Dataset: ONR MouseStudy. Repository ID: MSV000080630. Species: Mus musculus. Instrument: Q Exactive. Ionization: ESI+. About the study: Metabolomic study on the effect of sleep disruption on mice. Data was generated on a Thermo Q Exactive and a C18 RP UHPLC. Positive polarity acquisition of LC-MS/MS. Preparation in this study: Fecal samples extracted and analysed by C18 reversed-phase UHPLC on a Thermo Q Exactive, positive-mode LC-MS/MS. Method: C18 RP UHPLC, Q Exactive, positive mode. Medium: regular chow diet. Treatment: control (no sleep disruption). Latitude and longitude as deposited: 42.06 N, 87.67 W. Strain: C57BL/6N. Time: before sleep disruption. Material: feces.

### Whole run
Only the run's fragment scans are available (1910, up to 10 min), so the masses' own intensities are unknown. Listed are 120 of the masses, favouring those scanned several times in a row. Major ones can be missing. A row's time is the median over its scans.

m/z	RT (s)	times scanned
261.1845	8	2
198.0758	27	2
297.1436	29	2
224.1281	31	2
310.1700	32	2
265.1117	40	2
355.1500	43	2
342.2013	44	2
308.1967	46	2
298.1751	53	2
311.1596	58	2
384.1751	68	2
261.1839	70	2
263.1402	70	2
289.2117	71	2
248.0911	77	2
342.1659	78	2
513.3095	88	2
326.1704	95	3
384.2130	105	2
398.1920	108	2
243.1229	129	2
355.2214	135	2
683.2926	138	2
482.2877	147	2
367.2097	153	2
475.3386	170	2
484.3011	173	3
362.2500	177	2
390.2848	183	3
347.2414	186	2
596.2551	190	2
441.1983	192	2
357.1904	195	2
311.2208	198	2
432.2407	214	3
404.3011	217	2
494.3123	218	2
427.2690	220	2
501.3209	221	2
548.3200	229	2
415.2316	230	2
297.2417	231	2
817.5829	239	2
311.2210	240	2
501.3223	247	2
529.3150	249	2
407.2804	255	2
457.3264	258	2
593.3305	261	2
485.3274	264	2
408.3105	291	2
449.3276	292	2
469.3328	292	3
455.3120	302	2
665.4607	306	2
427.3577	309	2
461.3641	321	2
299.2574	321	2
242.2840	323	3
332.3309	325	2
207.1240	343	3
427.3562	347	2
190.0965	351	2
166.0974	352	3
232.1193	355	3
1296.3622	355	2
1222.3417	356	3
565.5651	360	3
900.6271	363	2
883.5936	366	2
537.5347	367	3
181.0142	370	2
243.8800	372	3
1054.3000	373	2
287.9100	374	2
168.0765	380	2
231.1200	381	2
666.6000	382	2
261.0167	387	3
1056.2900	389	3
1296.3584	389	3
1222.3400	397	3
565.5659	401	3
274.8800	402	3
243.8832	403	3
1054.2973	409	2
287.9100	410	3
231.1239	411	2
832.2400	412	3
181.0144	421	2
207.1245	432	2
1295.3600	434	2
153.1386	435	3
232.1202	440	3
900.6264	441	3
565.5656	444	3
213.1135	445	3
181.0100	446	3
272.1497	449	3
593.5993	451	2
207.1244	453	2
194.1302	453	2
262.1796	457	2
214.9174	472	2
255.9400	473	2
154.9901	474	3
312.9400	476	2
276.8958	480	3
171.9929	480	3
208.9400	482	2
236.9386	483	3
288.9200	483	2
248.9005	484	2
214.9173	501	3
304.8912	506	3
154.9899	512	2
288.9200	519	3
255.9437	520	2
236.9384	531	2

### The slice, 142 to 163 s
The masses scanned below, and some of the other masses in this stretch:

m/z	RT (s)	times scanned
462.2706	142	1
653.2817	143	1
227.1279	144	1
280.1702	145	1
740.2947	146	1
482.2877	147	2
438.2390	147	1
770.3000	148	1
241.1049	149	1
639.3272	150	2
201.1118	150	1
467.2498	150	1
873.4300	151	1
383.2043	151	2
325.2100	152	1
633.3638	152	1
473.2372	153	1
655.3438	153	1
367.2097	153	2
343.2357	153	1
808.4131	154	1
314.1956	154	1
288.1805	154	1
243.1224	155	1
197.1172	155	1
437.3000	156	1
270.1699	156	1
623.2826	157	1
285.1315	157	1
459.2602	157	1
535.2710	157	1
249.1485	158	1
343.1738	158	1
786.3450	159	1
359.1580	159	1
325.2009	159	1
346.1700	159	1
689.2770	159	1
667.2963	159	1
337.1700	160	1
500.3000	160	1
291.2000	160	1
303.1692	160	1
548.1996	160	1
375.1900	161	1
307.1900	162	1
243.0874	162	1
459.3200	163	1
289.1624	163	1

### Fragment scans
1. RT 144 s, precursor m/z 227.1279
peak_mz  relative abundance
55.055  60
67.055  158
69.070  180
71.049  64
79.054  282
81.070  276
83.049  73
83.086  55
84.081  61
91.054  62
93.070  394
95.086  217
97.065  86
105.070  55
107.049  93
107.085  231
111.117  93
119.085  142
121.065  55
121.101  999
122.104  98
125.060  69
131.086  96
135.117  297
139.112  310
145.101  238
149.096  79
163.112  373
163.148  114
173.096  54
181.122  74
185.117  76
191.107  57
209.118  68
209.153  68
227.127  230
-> Level 3: related to the [M+H]+ ion of Dodecanedioic acid, O=C(O)CCCCCCCCCCC(=O)O, with -H4 (-4.0313 Da). (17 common, 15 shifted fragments) Likely C12H18O4, observed as [M+H]+. The formula is firmer than the structure.
Peak formulas, by exact mass:
- m/z 55.055 C4H7+
- m/z 67.055 C5H7+
- m/z 69.070 C5H9+
- m/z 71.049 C4H7O+
- m/z 79.054 C6H7+
- m/z 81.070 C6H9+
- m/z 83.049 C5H7O+
- m/z 83.086 C6H11+
- m/z 91.054 C7H7+
- m/z 93.070 C7H9+
- m/z 95.086 C7H11+
- m/z 97.065 C6H9O+
- m/z 105.070 C8H9+
- m/z 107.049 C7H7O+
- m/z 107.085 C8H11+
- m/z 119.085 C9H11+
- m/z 121.065 C8H9O+
- m/z 125.060 C7H9O2+
- m/z 131.086 C10H11+
- m/z 135.117 C10H15+
- m/z 145.101 C11H13+
- m/z 163.112 C11H15O+
- m/z 173.096 C12H13O+
- m/z 181.122 C11H17O2+
- m/z 191.107 C12H15O2+
- m/z 209.118 C12H17O3+
- m/z 227.127 C12H19O4+ precursor

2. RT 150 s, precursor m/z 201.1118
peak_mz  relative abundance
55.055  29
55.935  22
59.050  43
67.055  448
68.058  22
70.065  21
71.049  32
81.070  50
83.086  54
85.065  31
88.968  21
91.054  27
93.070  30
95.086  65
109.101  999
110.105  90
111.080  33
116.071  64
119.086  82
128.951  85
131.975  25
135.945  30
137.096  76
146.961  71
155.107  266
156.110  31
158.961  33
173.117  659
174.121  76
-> [M+H]+ of C10H16O4; best candidate, uncertain: Camphoric acid, CC1(C(=O)O)CCC(C(=O)O)C1(C)C.
Peak formulas, by exact mass:
- m/z 59.050 C3H7O+
- m/z 67.055 C5H7+
- m/z 81.070 C6H9+
- m/z 83.086 C6H11+
- m/z 95.086 C7H11+
- m/z 109.101 C8H13+
- m/z 119.086 C9H11+
- m/z 137.096 C9H13O+
- m/z 155.107 C9H15O2+
- m/z 173.117 C9H17O3+
Candidates for C10H16O4 [M+H]+, with the chance of each:
- 0.61 Camphoric acid, CC1(C(=O)O)CCC(C(=O)O)C1(C)C
- 0.39 not listed

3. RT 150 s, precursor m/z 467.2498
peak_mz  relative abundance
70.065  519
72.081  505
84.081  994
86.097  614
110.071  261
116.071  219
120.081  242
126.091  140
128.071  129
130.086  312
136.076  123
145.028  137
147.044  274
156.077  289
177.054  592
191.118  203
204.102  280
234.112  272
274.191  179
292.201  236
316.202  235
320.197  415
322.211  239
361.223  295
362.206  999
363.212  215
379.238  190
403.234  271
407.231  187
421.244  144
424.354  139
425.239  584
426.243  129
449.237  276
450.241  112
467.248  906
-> Tentative composition C22H35N4O7+.
Peak formulas, by exact mass:
- m/z 70.065 C4H8N+
- m/z 72.081 C4H10N+
- m/z 84.081 C5H10N+
- m/z 86.097 C5H12N+
- m/z 110.071 C5H8N3+
- m/z 116.071 C5H10NO2+
- m/z 120.081 C8H10N+
- m/z 126.091 C7H12NO+
- m/z 128.071 C6H10NO2+
- m/z 130.086 C6H12NO2+
- m/z 136.076 C8H10NO+
- m/z 145.028 C9H5O2+
- m/z 147.044 C9H7O2+
- m/z 156.077 C6H10N3O2+
- m/z 177.054 C10H9O3+
- m/z 191.118 C11H15N2O+
- m/z 204.102 C12H14NO2+
- m/z 234.112 C13H16NO3+
- m/z 274.191 C16H24N3O+
- m/z 292.201 C16H26N3O2+
- m/z 316.202 C18H26N3O2+
- m/z 320.197 C17H26N3O3+
- m/z 322.211 C17H28N3O3+
- m/z 362.206 C19H28N3O4+
- m/z 403.234 C21H31N4O4+
- m/z 407.231 C20H31N4O5+
- m/z 421.244 C21H33N4O5+
- m/z 425.239 C20H33N4O6+
- m/z 449.237 C22H33N4O6+
- m/z 467.248 C22H35N4O7+ precursor

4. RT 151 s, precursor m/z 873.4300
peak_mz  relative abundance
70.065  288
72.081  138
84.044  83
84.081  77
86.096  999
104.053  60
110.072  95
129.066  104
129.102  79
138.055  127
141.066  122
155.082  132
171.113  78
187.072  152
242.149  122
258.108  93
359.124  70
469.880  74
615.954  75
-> Tentative composition C36H61N10O15+.
Peak formulas, by exact mass:
- m/z 70.065 C4H8N+
- m/z 72.081 C4H10N+
- m/z 84.044 C4H6NO+
- m/z 84.081 C5H10N+
- m/z 86.096 C5H12N+
- m/z 110.072 C5H8N3+
- m/z 129.066 C5H9N2O2+
- m/z 129.102 C6H13N2O+
- m/z 138.055 C7H8NO2+
- m/z 141.066 C6H9N2O2+
- m/z 155.082 C7H11N2O2+
- m/z 171.113 C8H15N2O2+
- m/z 242.149 C11H20N3O3+

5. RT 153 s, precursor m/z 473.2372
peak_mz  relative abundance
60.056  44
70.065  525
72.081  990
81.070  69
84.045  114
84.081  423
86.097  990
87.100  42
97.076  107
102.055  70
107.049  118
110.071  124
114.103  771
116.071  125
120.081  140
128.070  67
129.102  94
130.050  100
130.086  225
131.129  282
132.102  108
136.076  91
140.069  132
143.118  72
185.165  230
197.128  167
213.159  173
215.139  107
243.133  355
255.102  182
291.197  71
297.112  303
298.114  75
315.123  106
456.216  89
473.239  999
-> Likely formula C24H32N4O6 ([M+H]+, ion C24H33N4O6+). A better scan would help confirm this.
Peak formulas, by exact mass:
- m/z 70.065 C4H8N+
- m/z 72.081 C4H10N+
- m/z 81.070 C6H9+
- m/z 84.045 C4H6NO+
- m/z 84.081 C5H10N+
- m/z 86.097 C5H12N+
- m/z 97.076 C5H9N2+
- m/z 102.055 C4H8NO2+
- m/z 107.049 C7H7O+
- m/z 110.071 C5H8N3+
- m/z 114.103 C5H12N3+
- m/z 116.071 C5H10NO2+
- m/z 120.081 C8H10N+
- m/z 128.070 C6H10NO2+
- m/z 129.102 C6H13N2O+
- m/z 130.050 C5H8NO3+
- m/z 130.086 C6H12NO2+
- m/z 131.129 C5H15N4+
- m/z 132.102 C6H14NO2+
- m/z 136.076 C8H10NO+
- m/z 143.118 C7H15N2O+
- m/z 185.165 C10H21N2O+
- m/z 197.128 C10H17N2O2+
- m/z 213.159 C11H21N2O2+
- m/z 215.139 C10H19N2O3+
- m/z 243.133 C11H19N2O4+
- m/z 255.102 C16H15O3+
- m/z 291.197 C18H27O3+
- m/z 297.112 C18H17O4+
- m/z 315.123 C18H19O5+
- m/z 456.216 C24H30N3O6+
- m/z 473.239 C24H33N4O6+ precursor

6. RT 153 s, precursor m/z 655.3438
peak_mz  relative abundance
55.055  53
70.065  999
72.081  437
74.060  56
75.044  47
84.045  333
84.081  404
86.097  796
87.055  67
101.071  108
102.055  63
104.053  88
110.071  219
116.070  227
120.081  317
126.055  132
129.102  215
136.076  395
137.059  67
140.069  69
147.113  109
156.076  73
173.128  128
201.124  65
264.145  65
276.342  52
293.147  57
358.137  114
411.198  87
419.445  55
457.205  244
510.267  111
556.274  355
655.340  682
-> Likely formula C31H48N6O8 ([M+Na]+, ion C31H48N6NaO8+). Class: Polypeptides. Another ion of the same compound would help confirm this.
Peak formulas, by exact mass:
- m/z 55.055 C4H7+
- m/z 70.065 C4H8N+
- m/z 72.081 C4H10N+
- m/z 74.060 C3H8NO+
- m/z 75.044 C3H7O2+
- m/z 84.045 C4H6NO+
- m/z 84.081 C5H10N+
- m/z 86.097 C5H12N+
- m/z 87.055 C3H7N2O+
- m/z 101.071 C4H9N2O+
- m/z 102.055 C4H8NO2+
- m/z 110.071 C5H8N3+
- m/z 116.070 C5H10NO2+
- m/z 120.081 C8H10N+
- m/z 126.055 C6H8NO2+
- m/z 129.102 C6H13N2O+
- m/z 136.076 C8H10NO+
- m/z 137.059 C8H9O2+
- m/z 156.076 C6H10N3O2+
- m/z 173.128 C8H17N2O2+
- m/z 655.340 C31H48N6NaO8+ precursor

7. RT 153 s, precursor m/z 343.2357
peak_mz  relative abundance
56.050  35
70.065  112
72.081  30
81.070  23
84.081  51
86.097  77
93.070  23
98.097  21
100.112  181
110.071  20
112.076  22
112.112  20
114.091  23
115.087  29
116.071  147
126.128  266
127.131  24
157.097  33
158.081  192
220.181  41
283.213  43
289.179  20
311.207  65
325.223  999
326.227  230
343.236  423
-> Fragments with one fitting formula: 126.128 C8H16N+, 116.071 C5H10NO2+, 100.112 C6H14N+, 86.097 C5H12N+, 84.081 C5H10N+, 70.065 C4H8N+. Formula candidates: C16H31N4O4+ 0.38.

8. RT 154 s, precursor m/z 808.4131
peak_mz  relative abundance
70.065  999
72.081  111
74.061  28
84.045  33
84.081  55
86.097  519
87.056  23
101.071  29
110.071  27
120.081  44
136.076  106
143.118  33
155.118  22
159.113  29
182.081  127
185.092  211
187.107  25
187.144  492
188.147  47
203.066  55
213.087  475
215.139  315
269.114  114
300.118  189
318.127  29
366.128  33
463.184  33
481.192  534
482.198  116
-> Likely formula C37H57N7O13 ([M+H]+, ion C37H58N7O13+).
Peak formulas, by exact mass:
- m/z 70.065 C4H8N+
- m/z 72.081 C4H10N+
- m/z 84.081 C5H10N+
- m/z 86.097 C5H12N+
- m/z 120.081 C8H10N+
- m/z 136.076 C8H10NO+
- m/z 182.081 C9H12NO3+
- m/z 185.092 C8H13N2O3+
- m/z 187.144 C9H19N2O2+
- m/z 215.139 C10H19N2O3+

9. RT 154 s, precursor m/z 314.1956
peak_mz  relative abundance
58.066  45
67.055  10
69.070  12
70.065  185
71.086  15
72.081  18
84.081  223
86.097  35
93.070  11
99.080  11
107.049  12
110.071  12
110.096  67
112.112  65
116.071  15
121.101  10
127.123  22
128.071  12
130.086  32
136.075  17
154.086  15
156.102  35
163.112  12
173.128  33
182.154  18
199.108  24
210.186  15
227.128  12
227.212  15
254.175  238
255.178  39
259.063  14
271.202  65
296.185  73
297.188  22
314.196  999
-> Neutral losses: H2O to 296.185, C2H4O2 to 254.175. Formula candidates: C16H28NO5+ 0.89. Top candidate: [M+H]+ of C16H27NO5. Assuming C16H28NO5+: peaks explained: 296.185 C16H26NO4+, 254.175 C14H24NO3+, 227.128 C12H19O4+, 210.186 C13H24NO+, 182.154 C11H20NO+, 163.112 C11H15O+, 156.102 C8H14NO2+, 154.086 C8H12NO2+, 136.075 C8H10NO+, 130.086 C6H12NO2+, 128.071 C6H10NO2+, 116.071 C5H10NO2+, 112.112 C7H14N+, 110.096 C7H12N+, 107.049 C7H7O+, 99.080 C6H11O+, 93.070 C7H9+, 86.097 C5H12N+, 84.081 C5H10N+, 72.081 C4H10N+, 71.086 C5H11+, 70.065 C4H8N+, 69.070 C5H9+, 67.055 C5H7+, 58.066 C3H8N+.

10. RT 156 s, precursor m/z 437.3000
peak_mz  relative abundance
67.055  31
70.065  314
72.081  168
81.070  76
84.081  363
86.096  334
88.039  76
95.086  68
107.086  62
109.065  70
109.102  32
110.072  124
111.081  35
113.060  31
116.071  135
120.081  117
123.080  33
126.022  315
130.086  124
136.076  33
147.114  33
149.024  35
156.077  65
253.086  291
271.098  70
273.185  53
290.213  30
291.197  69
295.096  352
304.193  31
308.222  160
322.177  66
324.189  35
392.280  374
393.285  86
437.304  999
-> Neutral losses: CH3NO to 392.280. Fragments with one fitting formula: 120.081 C8H10N+, 116.071 C5H10NO2+, 109.102 C8H13+, 107.086 C8H11+, 95.086 C7H11+, 88.039 C3H6NO2+, 86.096 C5H12N+, 84.081 C5H10N+, 81.070 C6H9+, 72.081 C4H10N+, 70.065 C4H8N+, 67.055 C5H7+. Possible markers: 120.081 (phenylalanine immonium), 86.096 (leucine or isoleucine immonium), 84.081 (lysine or pipecolate immonium).

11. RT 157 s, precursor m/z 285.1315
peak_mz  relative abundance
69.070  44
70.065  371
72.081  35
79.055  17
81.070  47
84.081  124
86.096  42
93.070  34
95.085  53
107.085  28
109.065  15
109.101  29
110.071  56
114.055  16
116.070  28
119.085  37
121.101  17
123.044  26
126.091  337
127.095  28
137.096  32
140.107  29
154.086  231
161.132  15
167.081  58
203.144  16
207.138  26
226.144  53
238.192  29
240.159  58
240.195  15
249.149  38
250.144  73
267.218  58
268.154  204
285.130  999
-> Fragments with one fitting formula: 119.085 C9H11+, 116.070 C5H10NO2+, 109.101 C8H13+, 107.085 C8H11+, 95.085 C7H11+, 93.070 C7H9+, 86.096 C5H12N+, 84.081 C5H10N+, 81.070 C6H9+, 72.081 C4H10N+, 70.065 C4H8N+, 69.070 C5H9+. Possible markers: 84.081 (lysine or pipecolate immonium), 70.065 (proline immonium).

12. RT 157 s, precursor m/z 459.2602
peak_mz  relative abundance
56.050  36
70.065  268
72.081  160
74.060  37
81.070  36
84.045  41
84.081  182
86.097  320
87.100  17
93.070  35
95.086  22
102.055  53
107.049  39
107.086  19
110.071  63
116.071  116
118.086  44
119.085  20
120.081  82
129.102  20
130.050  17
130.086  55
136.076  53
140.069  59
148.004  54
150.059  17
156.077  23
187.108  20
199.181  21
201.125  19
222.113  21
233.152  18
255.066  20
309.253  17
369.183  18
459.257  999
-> Tentative composition C24H35N4O5+. Another ion of the same compound would help confirm this.
Peak formulas, by exact mass:
- m/z 56.050 C3H6N+
- m/z 70.065 C4H8N+
- m/z 72.081 C4H10N+
- m/z 74.060 C3H8NO+
- m/z 81.070 C6H9+
- m/z 84.045 C4H6NO+
- m/z 84.081 C5H10N+
- m/z 86.097 C5H12N+
- m/z 93.070 C7H9+
- m/z 95.086 C7H11+
- m/z 102.055 C4H8NO2+
- m/z 107.049 C7H7O+
- m/z 107.086 C8H11+
- m/z 110.071 C5H8N3+
- m/z 116.071 C5H10NO2+
- m/z 118.086 C5H12NO2+
- m/z 119.085 C9H11+
- m/z 120.081 C8H10N+
- m/z 129.102 C6H13N2O+
- m/z 130.050 C5H8NO3+
- m/z 130.086 C6H12NO2+
- m/z 136.076 C8H10NO+
- m/z 156.077 C6H10N3O2+
- m/z 187.108 C8H15N2O3+
- m/z 199.181 C11H23N2O+
- m/z 201.125 C9H17N2O3+
- m/z 222.113 C12H16NO3+
- m/z 255.066 C15H11O4+
- m/z 459.257 C24H35N4O5+ precursor

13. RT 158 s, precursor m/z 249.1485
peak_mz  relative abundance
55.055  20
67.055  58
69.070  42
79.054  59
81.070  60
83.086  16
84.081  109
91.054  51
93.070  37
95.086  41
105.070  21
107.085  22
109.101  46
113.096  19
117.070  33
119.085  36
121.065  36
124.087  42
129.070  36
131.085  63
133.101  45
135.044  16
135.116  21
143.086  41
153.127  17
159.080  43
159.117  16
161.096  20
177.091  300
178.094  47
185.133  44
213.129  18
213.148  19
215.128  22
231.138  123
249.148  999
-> Neutral losses: H2O to 231.138, CH2O2 + H2O to 185.133. Fragments with one fitting formula: 159.117 C12H15+, 143.086 C11H11+, 133.101 C10H13+, 131.085 C10H11+, 129.070 C10H9+, 119.085 C9H11+, 117.070 C9H9+, 109.101 C8H13+, 107.085 C8H11+, 105.070 C8H9+, 95.086 C7H11+, 93.070 C7H9+, 91.054 C7H7+, 84.081 C5H10N+, 83.086 C6H11+, 81.070 C6H9+, 79.054 C6H7+, 69.070 C5H9+, 67.055 C5H7+, 55.055 C4H7+. Possible markers: 91.054 (benzyl or tropylium), 84.081 (lysine or pipecolate immonium).

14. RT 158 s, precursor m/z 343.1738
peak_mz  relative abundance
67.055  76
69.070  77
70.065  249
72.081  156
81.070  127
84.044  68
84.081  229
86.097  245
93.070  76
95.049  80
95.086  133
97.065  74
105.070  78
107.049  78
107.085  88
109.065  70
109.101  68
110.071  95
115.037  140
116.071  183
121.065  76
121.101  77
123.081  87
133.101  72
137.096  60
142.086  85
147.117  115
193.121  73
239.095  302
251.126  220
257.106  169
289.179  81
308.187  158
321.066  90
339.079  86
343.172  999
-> Fragments with one fitting formula: 147.117 C11H15+, 133.101 C10H13+, 116.071 C5H10NO2+, 109.101 C8H13+, 107.085 C8H11+, 105.070 C8H9+, 95.086 C7H11+, 93.070 C7H9+, 86.097 C5H12N+, 84.081 C5H10N+, 84.044 C4H6NO+, 81.070 C6H9+, 72.081 C4H10N+, 70.065 C4H8N+, 69.070 C5H9+, 67.055 C5H7+. Possible markers: 86.097 (leucine or isoleucine immonium), 84.081 (lysine or pipecolate immonium), 84.044 (glutamate or glutamine fragment).

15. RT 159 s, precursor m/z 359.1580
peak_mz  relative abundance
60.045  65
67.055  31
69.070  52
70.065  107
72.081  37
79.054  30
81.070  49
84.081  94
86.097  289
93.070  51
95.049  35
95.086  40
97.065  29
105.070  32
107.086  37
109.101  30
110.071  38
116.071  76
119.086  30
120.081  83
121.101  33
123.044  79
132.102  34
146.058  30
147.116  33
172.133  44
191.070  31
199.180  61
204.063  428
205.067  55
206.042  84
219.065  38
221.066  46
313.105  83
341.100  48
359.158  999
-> Likely formula C17H24N2O5 ([M+Na]+, ion C17H24N2NaO5+). A better scan would help confirm this.
Peak formulas, by exact mass:
- m/z 60.045 C2H6NO+
- m/z 67.055 C5H7+
- m/z 69.070 C5H9+
- m/z 70.065 C4H8N+
- m/z 72.081 C4H10N+
- m/z 79.054 C6H7+
- m/z 81.070 C6H9+
- m/z 84.081 C5H10N+
- m/z 86.097 C5H12N+
- m/z 93.070 C7H9+
- m/z 95.049 C6H7O+
- m/z 95.086 C7H11+
- m/z 97.065 C6H9O+
- m/z 105.070 C8H9+
- m/z 107.086 C8H11+
- m/z 109.101 C8H13+
- m/z 116.071 C5H10NO2+
- m/z 119.086 C9H11+
- m/z 120.081 C8H10N+
- m/z 123.044 C7H7O2+
- m/z 132.102 C6H14NO2+
- m/z 146.058 C7H9NNaO+
- m/z 147.116 C11H15+
- m/z 172.133 C9H18NO2+
- m/z 191.070 C11H11O3+
- m/z 204.063 C9H11NNaO3+
- m/z 206.042 C8H9NNaO4+
- m/z 219.065 C12H11O4+
- m/z 313.105 C16H18NaO5+
- m/z 359.158 C17H24N2NaO5+ precursor

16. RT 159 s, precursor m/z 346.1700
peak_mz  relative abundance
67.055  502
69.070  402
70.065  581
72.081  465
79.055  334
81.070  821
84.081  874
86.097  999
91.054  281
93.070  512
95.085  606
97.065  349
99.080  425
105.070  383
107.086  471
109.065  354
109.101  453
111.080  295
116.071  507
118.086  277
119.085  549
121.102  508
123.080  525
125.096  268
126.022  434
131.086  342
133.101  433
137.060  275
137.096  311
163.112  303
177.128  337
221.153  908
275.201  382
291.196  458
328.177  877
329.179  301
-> The ion is C16H28NO5S+. A better scan would help confirm this.
Peak formulas, by exact mass:
- m/z 67.055 C5H7+
- m/z 69.070 C5H9+
- m/z 70.065 C4H8N+
- m/z 72.081 C4H10N+
- m/z 79.055 C6H7+
- m/z 81.070 C6H9+
- m/z 84.081 C5H10N+
- m/z 86.097 C5H12N+
- m/z 91.054 C7H7+
- m/z 93.070 C7H9+
- m/z 95.085 C7H11+
- m/z 97.065 C6H9O+
- m/z 99.080 C6H11O+
- m/z 105.070 C8H9+
- m/z 107.086 C8H11+
- m/z 109.065 C7H9O+
- m/z 109.101 C8H13+
- m/z 111.080 C7H11O+
- m/z 116.071 C5H10NO2+
- m/z 118.086 C5H12NO2+
- m/z 119.085 C9H11+
- m/z 123.080 C8H11O+
- m/z 125.096 C8H13O+
- m/z 126.022 C2H8NO3S+
- m/z 131.086 C10H11+
- m/z 133.101 C10H13+
- m/z 137.060 C8H9O2+
- m/z 137.096 C9H13O+
- m/z 163.112 C11H15O+
- m/z 177.128 C12H17O+
- m/z 221.153 C14H21O2+

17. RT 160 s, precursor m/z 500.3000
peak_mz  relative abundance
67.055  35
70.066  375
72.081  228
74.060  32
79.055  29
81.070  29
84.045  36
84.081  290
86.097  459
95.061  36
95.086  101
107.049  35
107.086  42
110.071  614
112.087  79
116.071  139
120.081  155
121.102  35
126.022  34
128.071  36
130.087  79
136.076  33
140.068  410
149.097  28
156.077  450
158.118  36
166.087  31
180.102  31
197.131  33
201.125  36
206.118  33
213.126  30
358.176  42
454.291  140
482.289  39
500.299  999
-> Fragments with one fitting formula: 120.081 C8H10N+, 116.071 C5H10NO2+, 107.086 C8H11+, 95.086 C7H11+, 95.061 C5H7N2+, 86.097 C5H12N+, 84.081 C5H10N+, 84.045 C4H6NO+, 74.060 C3H8NO+, 72.081 C4H10N+, 70.066 C4H8N+, 67.055 C5H7+. Possible markers: 120.081 (phenylalanine immonium), 86.097 (leucine or isoleucine immonium), 84.081 (lysine or pipecolate immonium).

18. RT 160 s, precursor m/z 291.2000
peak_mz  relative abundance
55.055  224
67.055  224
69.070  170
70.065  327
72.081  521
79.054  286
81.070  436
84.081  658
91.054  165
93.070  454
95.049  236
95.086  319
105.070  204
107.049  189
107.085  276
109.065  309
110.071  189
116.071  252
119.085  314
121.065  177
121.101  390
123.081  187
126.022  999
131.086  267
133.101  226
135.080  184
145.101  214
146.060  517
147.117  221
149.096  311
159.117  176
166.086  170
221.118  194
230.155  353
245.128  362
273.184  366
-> Fragments with one fitting formula: 91.054 C7H7+, 84.081 C5H10N+, 81.070 C6H9+, 79.054 C6H7+, 72.081 C4H10N+, 70.065 C4H8N+, 69.070 C5H9+, 67.055 C5H7+, 55.055 C4H7+. Possible markers: 91.054 (benzyl or tropylium), 84.081 (lysine or pipecolate immonium), 70.065 (proline immonium).

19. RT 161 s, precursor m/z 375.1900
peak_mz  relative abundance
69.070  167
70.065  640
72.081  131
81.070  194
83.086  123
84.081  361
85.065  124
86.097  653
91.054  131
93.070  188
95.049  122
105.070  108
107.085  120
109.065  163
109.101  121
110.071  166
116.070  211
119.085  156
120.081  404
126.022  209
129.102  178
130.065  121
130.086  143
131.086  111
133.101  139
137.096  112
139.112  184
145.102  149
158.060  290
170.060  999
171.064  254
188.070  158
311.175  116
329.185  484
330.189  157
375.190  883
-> Tentative composition C20H27N2O5+. A better scan would help confirm this.
Peak formulas, by exact mass:
- m/z 69.070 C5H9+
- m/z 70.065 C4H8N+
- m/z 72.081 C4H10N+
- m/z 81.070 C6H9+
- m/z 83.086 C6H11+
- m/z 84.081 C5H10N+
- m/z 85.065 C5H9O+
- m/z 86.097 C5H12N+
- m/z 91.054 C7H7+
- m/z 93.070 C7H9+
- m/z 95.049 C6H7O+
- m/z 105.070 C8H9+
- m/z 107.085 C8H11+
- m/z 109.065 C7H9O+
- m/z 109.101 C8H13+
- m/z 116.070 C5H10NO2+
- m/z 119.085 C9H11+
- m/z 120.081 C8H10N+
- m/z 129.102 C6H13N2O+
- m/z 130.065 C9H8N+
- m/z 130.086 C6H12NO2+
- m/z 131.086 C10H11+
- m/z 133.101 C10H13+
- m/z 137.096 C9H13O+
- m/z 139.112 C9H15O+
- m/z 145.102 C11H13+
- m/z 158.060 C10H8NO+
- m/z 170.060 C11H8NO+
- m/z 188.070 C11H10NO2+
- m/z 311.175 C19H23N2O2+
- m/z 329.185 C19H25N2O3+
- m/z 375.190 C20H27N2O5+ precursor

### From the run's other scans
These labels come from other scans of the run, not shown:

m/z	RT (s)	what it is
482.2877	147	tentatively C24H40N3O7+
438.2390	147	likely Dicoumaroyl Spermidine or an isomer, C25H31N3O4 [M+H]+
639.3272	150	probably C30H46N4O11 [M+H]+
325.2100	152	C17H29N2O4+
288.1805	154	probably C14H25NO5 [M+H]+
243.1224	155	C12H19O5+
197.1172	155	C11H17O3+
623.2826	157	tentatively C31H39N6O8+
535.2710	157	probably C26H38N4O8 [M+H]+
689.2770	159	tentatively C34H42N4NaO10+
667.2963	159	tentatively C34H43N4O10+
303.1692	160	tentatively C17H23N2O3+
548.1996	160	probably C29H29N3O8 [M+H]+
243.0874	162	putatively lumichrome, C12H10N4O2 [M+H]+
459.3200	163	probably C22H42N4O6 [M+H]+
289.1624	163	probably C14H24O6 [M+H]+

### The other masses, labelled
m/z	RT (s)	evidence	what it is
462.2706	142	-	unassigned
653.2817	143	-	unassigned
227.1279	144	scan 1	probably C12H18O4 [M+H]+
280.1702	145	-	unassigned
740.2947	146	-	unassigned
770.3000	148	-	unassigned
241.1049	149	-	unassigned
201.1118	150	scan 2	tentatively Camphoric acid, C10H16O4 [M+H]+
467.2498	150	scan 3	tentatively C22H35N4O7+
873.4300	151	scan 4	tentatively C36H61N10O15+
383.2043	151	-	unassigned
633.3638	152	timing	probably [M+H]+ of the molecule that gives 655.3438 (C31H48N6O8)
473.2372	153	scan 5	probably C24H32N4O6 [M+H]+
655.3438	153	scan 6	probably C31H48N6O8 [M+Na]+
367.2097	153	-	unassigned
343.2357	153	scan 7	unassigned
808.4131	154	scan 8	probably C37H57N7O13 [M+H]+
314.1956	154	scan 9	unassigned
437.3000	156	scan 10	unassigned
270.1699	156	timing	probably [M+H-H2O]+ of the molecule that gives 288.1805 (C14H25NO5)
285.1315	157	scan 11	unassigned
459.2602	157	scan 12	tentatively C24H35N4O5+
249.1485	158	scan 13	unassigned
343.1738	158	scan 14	unassigned
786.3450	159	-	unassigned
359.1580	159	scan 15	probably C17H24N2O5 [M+Na]+
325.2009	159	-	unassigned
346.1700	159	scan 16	probably C16H28NO5S+
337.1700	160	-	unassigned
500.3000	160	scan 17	unassigned
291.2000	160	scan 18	unassigned
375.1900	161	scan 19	tentatively C20H27N2O5+
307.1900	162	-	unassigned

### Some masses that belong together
- At 153 s, 2 masses probably come from one molecule, C31H48N6O8: 655.3438 [M+Na]+ and 633.3638 [M+H]+.
- At 154 s, 2 masses probably come from one molecule, C14H25NO5: 288.1805 [M+H]+ and 270.1699 [M+H-H2O]+.